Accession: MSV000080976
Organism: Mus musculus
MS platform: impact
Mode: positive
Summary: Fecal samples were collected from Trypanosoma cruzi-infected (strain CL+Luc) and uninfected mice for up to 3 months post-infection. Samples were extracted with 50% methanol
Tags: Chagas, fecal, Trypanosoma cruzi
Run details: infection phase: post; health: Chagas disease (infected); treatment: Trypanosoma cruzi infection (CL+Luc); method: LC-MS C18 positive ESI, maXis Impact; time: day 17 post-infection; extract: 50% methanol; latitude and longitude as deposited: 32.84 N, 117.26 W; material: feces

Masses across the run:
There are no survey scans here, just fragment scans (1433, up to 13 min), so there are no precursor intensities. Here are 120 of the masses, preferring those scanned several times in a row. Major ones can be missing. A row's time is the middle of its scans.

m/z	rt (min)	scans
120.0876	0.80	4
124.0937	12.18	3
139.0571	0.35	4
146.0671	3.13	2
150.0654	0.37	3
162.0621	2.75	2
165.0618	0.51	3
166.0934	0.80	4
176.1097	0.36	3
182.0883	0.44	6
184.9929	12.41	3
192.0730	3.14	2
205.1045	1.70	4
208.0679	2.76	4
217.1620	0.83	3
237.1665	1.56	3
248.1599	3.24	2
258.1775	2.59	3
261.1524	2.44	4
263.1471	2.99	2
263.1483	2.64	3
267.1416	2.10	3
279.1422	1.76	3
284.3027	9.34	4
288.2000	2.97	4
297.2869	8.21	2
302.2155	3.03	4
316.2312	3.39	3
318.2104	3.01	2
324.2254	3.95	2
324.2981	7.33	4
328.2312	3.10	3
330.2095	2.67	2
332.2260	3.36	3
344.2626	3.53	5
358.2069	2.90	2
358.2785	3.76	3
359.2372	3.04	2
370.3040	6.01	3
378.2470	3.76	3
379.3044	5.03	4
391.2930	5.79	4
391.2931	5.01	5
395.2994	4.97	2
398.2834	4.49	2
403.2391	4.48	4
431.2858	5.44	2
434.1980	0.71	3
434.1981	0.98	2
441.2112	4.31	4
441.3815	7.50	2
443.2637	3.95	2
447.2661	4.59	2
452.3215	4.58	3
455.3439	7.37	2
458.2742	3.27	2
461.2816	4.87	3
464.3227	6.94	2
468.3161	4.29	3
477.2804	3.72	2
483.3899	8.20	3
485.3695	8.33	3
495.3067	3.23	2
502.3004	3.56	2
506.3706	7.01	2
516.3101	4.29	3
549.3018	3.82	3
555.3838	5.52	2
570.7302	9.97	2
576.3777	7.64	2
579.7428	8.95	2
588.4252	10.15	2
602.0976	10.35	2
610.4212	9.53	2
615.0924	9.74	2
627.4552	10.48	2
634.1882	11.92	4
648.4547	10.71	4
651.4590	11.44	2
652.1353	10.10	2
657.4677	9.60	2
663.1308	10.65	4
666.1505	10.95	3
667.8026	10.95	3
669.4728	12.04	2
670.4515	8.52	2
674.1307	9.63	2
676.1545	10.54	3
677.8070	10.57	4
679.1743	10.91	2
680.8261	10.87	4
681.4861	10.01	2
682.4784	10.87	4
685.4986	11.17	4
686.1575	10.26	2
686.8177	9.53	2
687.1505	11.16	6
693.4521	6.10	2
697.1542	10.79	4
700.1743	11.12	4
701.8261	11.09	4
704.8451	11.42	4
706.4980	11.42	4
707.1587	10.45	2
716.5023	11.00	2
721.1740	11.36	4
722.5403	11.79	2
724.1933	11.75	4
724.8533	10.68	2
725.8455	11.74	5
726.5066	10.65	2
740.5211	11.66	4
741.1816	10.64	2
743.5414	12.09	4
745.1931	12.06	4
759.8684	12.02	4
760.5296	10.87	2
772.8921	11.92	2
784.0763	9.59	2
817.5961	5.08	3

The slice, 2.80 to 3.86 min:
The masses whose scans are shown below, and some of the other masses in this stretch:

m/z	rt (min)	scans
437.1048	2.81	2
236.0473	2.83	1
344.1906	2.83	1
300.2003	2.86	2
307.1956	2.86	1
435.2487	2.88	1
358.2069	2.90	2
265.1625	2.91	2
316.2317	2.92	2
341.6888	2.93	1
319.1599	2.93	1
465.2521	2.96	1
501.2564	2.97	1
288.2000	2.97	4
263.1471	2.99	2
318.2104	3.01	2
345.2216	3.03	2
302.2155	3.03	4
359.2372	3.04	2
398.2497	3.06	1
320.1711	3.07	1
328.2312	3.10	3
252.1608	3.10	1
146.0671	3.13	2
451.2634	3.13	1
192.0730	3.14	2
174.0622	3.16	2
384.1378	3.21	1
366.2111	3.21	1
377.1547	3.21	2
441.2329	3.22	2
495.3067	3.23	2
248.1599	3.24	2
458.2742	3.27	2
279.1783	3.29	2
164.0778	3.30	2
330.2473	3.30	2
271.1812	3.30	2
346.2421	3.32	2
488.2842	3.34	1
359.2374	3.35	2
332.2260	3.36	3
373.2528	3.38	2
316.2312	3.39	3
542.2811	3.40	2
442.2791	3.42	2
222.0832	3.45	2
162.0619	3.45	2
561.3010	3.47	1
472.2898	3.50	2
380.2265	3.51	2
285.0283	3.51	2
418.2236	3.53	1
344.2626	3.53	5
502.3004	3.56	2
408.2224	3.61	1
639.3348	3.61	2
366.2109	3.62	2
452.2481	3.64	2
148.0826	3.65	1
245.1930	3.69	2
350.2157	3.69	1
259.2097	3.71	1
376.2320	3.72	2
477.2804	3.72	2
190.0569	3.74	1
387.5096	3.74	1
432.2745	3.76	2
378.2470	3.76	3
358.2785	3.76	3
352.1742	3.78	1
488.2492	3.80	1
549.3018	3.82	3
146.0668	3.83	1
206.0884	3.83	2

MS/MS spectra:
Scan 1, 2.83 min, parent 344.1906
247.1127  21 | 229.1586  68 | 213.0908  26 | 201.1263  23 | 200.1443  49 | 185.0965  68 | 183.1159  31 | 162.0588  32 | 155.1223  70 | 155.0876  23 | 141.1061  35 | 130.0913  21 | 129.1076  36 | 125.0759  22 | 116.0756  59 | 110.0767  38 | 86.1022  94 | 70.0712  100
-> Not annotated.

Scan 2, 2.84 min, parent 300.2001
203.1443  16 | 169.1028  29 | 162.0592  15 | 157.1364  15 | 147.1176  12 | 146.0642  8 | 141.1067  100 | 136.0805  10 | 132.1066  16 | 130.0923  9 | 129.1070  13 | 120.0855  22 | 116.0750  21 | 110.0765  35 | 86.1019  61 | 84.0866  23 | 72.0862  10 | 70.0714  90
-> Small ions: 169.1028 C13H13+.

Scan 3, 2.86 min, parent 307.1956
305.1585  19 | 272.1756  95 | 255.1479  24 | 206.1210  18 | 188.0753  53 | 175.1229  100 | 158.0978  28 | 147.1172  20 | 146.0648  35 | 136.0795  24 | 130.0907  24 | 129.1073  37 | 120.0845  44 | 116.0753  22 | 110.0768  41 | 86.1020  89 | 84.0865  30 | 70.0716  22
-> Small ions: 158.0978 C11H12N+.

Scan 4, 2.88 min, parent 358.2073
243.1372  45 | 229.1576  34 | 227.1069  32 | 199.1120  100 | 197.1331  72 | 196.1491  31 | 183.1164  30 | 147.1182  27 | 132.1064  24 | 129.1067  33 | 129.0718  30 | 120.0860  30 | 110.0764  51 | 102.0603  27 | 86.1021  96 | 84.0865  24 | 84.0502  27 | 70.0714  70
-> Best ion formula, uncertain: C21H28NO4+. Some main peaks are unassigned, so the spectrum may be mixed.

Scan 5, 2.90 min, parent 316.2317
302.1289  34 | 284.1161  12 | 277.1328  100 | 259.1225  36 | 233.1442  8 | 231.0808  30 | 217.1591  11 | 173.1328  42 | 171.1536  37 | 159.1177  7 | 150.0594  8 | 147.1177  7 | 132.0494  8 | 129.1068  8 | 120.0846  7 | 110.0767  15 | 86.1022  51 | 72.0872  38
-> No confident match or formula.

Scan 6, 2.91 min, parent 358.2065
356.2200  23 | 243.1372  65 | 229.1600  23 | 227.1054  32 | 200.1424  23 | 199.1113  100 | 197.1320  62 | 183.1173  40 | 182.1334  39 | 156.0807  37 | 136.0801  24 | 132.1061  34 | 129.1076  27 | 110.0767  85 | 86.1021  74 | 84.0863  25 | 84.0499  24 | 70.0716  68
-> Best ion formula, uncertain: C21H28NO4+. A better scan would help confirm this. Some main peaks are unassigned, so the spectrum may be mixed.

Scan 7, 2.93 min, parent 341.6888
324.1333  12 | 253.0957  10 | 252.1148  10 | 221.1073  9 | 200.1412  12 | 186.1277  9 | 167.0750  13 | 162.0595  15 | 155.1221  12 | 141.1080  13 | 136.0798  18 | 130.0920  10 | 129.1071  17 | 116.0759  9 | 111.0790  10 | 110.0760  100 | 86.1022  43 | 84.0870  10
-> Unassigned.

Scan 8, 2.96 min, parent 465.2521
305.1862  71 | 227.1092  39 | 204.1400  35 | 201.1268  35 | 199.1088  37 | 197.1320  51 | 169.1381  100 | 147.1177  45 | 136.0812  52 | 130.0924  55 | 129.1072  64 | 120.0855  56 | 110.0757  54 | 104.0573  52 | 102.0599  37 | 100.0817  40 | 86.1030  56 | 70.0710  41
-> Small ions: 147.1177 C11H15+.

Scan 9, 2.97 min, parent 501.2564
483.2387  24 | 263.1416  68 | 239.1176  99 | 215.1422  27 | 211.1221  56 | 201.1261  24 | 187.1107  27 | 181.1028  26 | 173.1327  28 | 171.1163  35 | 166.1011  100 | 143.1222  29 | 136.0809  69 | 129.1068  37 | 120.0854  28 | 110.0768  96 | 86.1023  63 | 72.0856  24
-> No confident match or formula.

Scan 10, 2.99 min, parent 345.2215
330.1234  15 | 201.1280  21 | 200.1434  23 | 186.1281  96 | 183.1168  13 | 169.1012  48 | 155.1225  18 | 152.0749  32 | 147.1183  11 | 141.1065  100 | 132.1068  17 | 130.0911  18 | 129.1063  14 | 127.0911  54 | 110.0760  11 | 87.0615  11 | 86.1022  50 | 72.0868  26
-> Small ions: 147.1183 C11H15+.

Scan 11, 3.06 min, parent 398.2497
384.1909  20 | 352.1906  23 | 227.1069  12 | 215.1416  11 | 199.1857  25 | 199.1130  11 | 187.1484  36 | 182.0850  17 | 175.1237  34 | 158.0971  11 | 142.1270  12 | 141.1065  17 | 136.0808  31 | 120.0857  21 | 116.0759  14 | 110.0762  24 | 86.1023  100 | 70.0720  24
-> Unknown.

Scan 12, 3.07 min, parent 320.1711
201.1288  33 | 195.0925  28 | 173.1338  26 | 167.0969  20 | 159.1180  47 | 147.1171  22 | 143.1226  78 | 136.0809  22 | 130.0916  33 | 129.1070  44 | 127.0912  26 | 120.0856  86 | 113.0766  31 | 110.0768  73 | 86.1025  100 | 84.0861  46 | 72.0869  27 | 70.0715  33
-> Small ions: 173.1338 C13H17+, 159.1180 C12H15+.

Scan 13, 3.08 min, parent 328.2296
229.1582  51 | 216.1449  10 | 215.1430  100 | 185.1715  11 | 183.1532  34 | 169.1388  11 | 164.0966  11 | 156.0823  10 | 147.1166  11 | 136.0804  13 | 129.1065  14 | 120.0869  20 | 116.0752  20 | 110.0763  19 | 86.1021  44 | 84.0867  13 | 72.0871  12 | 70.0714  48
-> Best ion formula, uncertain: C21H30NO2+. The call may need more than this one scan. Some main peaks are unassigned, so the spectrum may be mixed.

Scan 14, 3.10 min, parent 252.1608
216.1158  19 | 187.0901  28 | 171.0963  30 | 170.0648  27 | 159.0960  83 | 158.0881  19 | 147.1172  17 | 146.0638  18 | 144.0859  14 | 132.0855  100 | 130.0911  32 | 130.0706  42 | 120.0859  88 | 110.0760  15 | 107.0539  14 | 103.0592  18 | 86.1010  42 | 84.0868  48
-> Best ion formula, uncertain: C14H22NO3+. Some main peaks are unassigned, so the spectrum may be mixed.

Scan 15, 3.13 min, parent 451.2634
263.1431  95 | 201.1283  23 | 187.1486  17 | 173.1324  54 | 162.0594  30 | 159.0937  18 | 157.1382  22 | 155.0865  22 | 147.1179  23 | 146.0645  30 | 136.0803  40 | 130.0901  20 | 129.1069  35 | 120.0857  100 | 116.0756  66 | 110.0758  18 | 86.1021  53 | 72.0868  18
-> Small ions: 155.0865 C12H11+, 147.1179 C11H15+.

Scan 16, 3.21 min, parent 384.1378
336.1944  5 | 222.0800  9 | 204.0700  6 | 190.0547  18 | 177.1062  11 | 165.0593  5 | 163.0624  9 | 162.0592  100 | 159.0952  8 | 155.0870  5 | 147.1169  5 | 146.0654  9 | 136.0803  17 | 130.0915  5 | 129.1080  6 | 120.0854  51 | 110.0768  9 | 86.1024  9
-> Small ions: 155.0870 C12H11+. Tentative formulas, best first: C20H22N3O3S+ 0.10.

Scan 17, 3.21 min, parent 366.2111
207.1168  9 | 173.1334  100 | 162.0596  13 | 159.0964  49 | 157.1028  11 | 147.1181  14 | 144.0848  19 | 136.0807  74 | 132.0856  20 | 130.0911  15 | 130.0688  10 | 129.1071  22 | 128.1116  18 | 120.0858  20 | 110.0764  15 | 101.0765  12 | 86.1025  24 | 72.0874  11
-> Small ions: 157.1028 C12H13+, 147.1181 C11H15+.

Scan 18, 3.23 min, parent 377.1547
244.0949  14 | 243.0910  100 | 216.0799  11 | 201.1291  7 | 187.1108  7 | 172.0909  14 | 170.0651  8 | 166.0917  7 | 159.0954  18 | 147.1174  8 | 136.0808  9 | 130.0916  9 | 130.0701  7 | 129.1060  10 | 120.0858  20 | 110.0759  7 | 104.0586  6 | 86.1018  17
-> Tentative formulas, best first: C19H25N2O4S+ 0.23.

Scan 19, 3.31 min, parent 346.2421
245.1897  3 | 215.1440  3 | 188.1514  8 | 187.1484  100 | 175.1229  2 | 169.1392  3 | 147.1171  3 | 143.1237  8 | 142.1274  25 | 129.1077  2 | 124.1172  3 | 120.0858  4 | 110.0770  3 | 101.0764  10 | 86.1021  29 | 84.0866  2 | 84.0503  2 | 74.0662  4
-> Best ion formula, uncertain: C21H32NO3+. A better scan would help confirm this. Confidence 0.73.
Peak formulas, by exact mass:
  m/z 187.1484 C14H19+

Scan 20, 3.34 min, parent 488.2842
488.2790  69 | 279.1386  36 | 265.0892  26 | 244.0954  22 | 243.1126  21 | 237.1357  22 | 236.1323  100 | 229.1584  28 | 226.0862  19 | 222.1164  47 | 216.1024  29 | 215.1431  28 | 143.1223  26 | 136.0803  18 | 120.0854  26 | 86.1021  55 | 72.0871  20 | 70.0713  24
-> Unknown.

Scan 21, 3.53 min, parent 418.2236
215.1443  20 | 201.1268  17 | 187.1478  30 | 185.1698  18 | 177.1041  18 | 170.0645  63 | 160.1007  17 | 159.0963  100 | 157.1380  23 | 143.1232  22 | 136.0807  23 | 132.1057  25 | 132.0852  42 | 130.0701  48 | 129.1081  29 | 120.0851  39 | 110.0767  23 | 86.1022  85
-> Mass differences fit C8H13NO5 to 215.1443.

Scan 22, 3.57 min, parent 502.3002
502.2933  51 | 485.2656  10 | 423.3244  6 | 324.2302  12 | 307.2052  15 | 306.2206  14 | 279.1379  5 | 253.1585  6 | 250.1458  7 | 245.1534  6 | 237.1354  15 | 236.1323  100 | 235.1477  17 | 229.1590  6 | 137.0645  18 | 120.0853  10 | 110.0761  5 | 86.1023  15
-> Tentative formulas, best first: C29H44NO4S+ 0.32.

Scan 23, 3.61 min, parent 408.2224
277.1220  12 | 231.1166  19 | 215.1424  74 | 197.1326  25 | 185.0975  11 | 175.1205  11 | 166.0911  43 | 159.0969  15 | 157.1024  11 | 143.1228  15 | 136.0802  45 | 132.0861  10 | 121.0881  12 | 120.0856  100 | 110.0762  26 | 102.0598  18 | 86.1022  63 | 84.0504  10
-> Small ions: 157.1024 C12H13+.

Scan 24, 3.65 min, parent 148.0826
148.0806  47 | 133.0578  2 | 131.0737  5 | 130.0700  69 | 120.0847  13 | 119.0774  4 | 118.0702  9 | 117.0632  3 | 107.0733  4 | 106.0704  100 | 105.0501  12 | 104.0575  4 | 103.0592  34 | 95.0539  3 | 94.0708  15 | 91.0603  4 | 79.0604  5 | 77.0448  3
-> C6H14NOS+; most likely C6H13NOS as [M+H]+. No structure assigned. Confidence 0.83.
Peak formulas, by exact mass:
  m/z 103.0592 C5H11S+ (CH3NO lost)
  m/z 106.0704 C4H12NS+ (C2H2O lost)
  m/z 118.0702 C5H12NS+ (CH2O lost)
  m/z 120.0847 C5H14NS+ (CO lost)
  m/z 130.0700 C6H12NS+ (H2O lost)
  m/z 148.0806 C6H14NOS+ precursor

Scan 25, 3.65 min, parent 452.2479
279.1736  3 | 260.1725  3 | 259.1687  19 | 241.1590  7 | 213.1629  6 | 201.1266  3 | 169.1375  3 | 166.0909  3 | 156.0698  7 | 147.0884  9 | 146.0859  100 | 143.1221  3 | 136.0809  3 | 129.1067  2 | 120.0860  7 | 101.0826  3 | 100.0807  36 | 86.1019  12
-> Best ion formula, uncertain: C20H38NO10+. The call may need more than this one scan. Some main peaks are unassigned, so the spectrum may be mixed.

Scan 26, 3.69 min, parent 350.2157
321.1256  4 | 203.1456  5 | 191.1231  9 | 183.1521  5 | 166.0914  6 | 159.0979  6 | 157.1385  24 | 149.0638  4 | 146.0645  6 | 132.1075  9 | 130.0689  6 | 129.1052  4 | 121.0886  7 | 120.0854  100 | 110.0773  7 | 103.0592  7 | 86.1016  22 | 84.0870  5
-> Best ion formula, uncertain: C20H32NO2S+. A better scan would help confirm this. Confidence 0.81.
Peak formulas, by exact mass:
  m/z 103.0592 C5H11S+
  m/z 120.0854 C5H14NS+
  m/z 130.0689 C6H12NS+
  m/z 146.0645 C6H12NOS+
  m/z 149.0638 C6H13O2S+
  m/z 166.0914 C6H16NO2S+
  m/z 203.1456 C14H19O+

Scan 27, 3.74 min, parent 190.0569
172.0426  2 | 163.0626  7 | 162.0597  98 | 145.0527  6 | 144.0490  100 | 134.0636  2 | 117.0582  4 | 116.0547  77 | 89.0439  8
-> C7H12NO3S+; most likely C7H11NO3S as [M+H]+. No structure assigned. Confidence 0.89. Likely class: Carboxylic acids and derivatives.
Peak formulas, by exact mass:
  m/z 89.0439 C4H9S+
  m/z 116.0547 C5H10NS+ (C2H2O3 lost)
  m/z 144.0490 C6H10NOS+ (CH2O2 lost)
  m/z 162.0597 C6H12NO2S+ (CO lost)

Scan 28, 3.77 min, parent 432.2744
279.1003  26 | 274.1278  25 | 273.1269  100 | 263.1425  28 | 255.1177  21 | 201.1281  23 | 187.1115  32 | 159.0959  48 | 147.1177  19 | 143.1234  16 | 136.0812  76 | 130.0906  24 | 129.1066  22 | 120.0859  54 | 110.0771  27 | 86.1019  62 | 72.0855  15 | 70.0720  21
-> Small ions: 147.1177 C11H15+.

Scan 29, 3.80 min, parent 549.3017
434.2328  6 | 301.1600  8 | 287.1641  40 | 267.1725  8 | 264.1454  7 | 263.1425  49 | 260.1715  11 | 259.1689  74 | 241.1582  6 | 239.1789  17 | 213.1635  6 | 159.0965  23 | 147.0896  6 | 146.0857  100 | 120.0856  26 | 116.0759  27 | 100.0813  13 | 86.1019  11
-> Tentative formulas, best first: C29H45N2O6S+ 0.10.

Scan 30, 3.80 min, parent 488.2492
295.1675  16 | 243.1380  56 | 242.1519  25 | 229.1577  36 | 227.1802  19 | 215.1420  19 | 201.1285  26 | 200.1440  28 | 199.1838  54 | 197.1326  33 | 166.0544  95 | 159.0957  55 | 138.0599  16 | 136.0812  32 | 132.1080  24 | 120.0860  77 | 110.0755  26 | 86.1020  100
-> No annotation.

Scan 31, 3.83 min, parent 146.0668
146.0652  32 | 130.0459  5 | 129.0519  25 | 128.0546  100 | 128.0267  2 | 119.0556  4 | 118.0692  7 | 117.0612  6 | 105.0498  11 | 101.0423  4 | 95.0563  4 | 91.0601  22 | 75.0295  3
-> C6H12NOS+; most likely C6H11NOS as [M+H]+. No structure assigned. Confidence 0.88.
Peak formulas, by exact mass:
  m/z 101.0423 C5H9S+ (CH3NO lost)
  m/z 118.0692 C5H12NS+ (CO lost)
  m/z 128.0546 C6H10NS+ (H2O lost)
  m/z 146.0652 C6H12NOS+ precursor

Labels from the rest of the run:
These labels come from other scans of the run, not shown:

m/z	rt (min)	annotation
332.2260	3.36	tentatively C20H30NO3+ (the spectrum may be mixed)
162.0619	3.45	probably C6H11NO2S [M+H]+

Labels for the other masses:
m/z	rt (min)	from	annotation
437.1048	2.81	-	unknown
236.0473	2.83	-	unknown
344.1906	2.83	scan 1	unknown
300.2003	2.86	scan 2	unknown
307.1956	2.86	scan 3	unknown
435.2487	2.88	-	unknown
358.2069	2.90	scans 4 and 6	tentatively C21H28NO4+ (the spectrum may be mixed)
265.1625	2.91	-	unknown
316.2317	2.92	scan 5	unknown
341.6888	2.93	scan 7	unknown
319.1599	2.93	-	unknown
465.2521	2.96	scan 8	unknown
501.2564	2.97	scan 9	unknown
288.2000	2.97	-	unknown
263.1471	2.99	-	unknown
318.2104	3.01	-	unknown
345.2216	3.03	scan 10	unknown
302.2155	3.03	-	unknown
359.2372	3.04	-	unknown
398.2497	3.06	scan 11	unknown
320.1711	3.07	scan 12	unknown
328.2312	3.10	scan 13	tentatively C21H30NO2+ (the spectrum may be mixed)
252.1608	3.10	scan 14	tentatively C14H22NO3+ (the spectrum may be mixed)
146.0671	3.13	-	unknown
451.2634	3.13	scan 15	unknown
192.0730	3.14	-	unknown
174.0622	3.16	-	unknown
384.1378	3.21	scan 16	unknown
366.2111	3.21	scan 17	unknown
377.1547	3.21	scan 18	unknown
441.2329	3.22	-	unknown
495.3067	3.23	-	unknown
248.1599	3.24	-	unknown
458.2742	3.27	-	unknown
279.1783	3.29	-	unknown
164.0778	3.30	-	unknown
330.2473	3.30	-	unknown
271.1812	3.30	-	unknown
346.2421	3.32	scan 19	tentatively C21H32NO3+
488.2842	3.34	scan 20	unknown
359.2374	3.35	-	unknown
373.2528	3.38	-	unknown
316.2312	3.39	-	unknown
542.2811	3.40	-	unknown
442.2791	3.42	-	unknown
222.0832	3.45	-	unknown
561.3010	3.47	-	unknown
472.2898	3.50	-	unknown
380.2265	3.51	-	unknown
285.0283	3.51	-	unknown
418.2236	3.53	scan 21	unknown
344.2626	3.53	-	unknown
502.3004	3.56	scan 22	unknown
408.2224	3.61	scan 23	unknown
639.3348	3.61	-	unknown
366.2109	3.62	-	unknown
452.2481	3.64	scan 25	tentatively C20H38NO10+ (the spectrum may be mixed)
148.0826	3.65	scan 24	probably C6H13NOS [M+H]+
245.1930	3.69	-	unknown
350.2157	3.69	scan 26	tentatively C20H32NO2S+
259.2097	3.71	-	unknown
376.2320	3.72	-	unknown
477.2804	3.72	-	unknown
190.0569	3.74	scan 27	probably C7H11NO3S [M+H]+
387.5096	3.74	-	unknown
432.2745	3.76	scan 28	unknown
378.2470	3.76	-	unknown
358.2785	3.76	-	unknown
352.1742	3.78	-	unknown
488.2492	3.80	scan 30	unknown
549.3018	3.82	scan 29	unknown
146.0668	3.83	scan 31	probably C6H11NOS [M+H]+
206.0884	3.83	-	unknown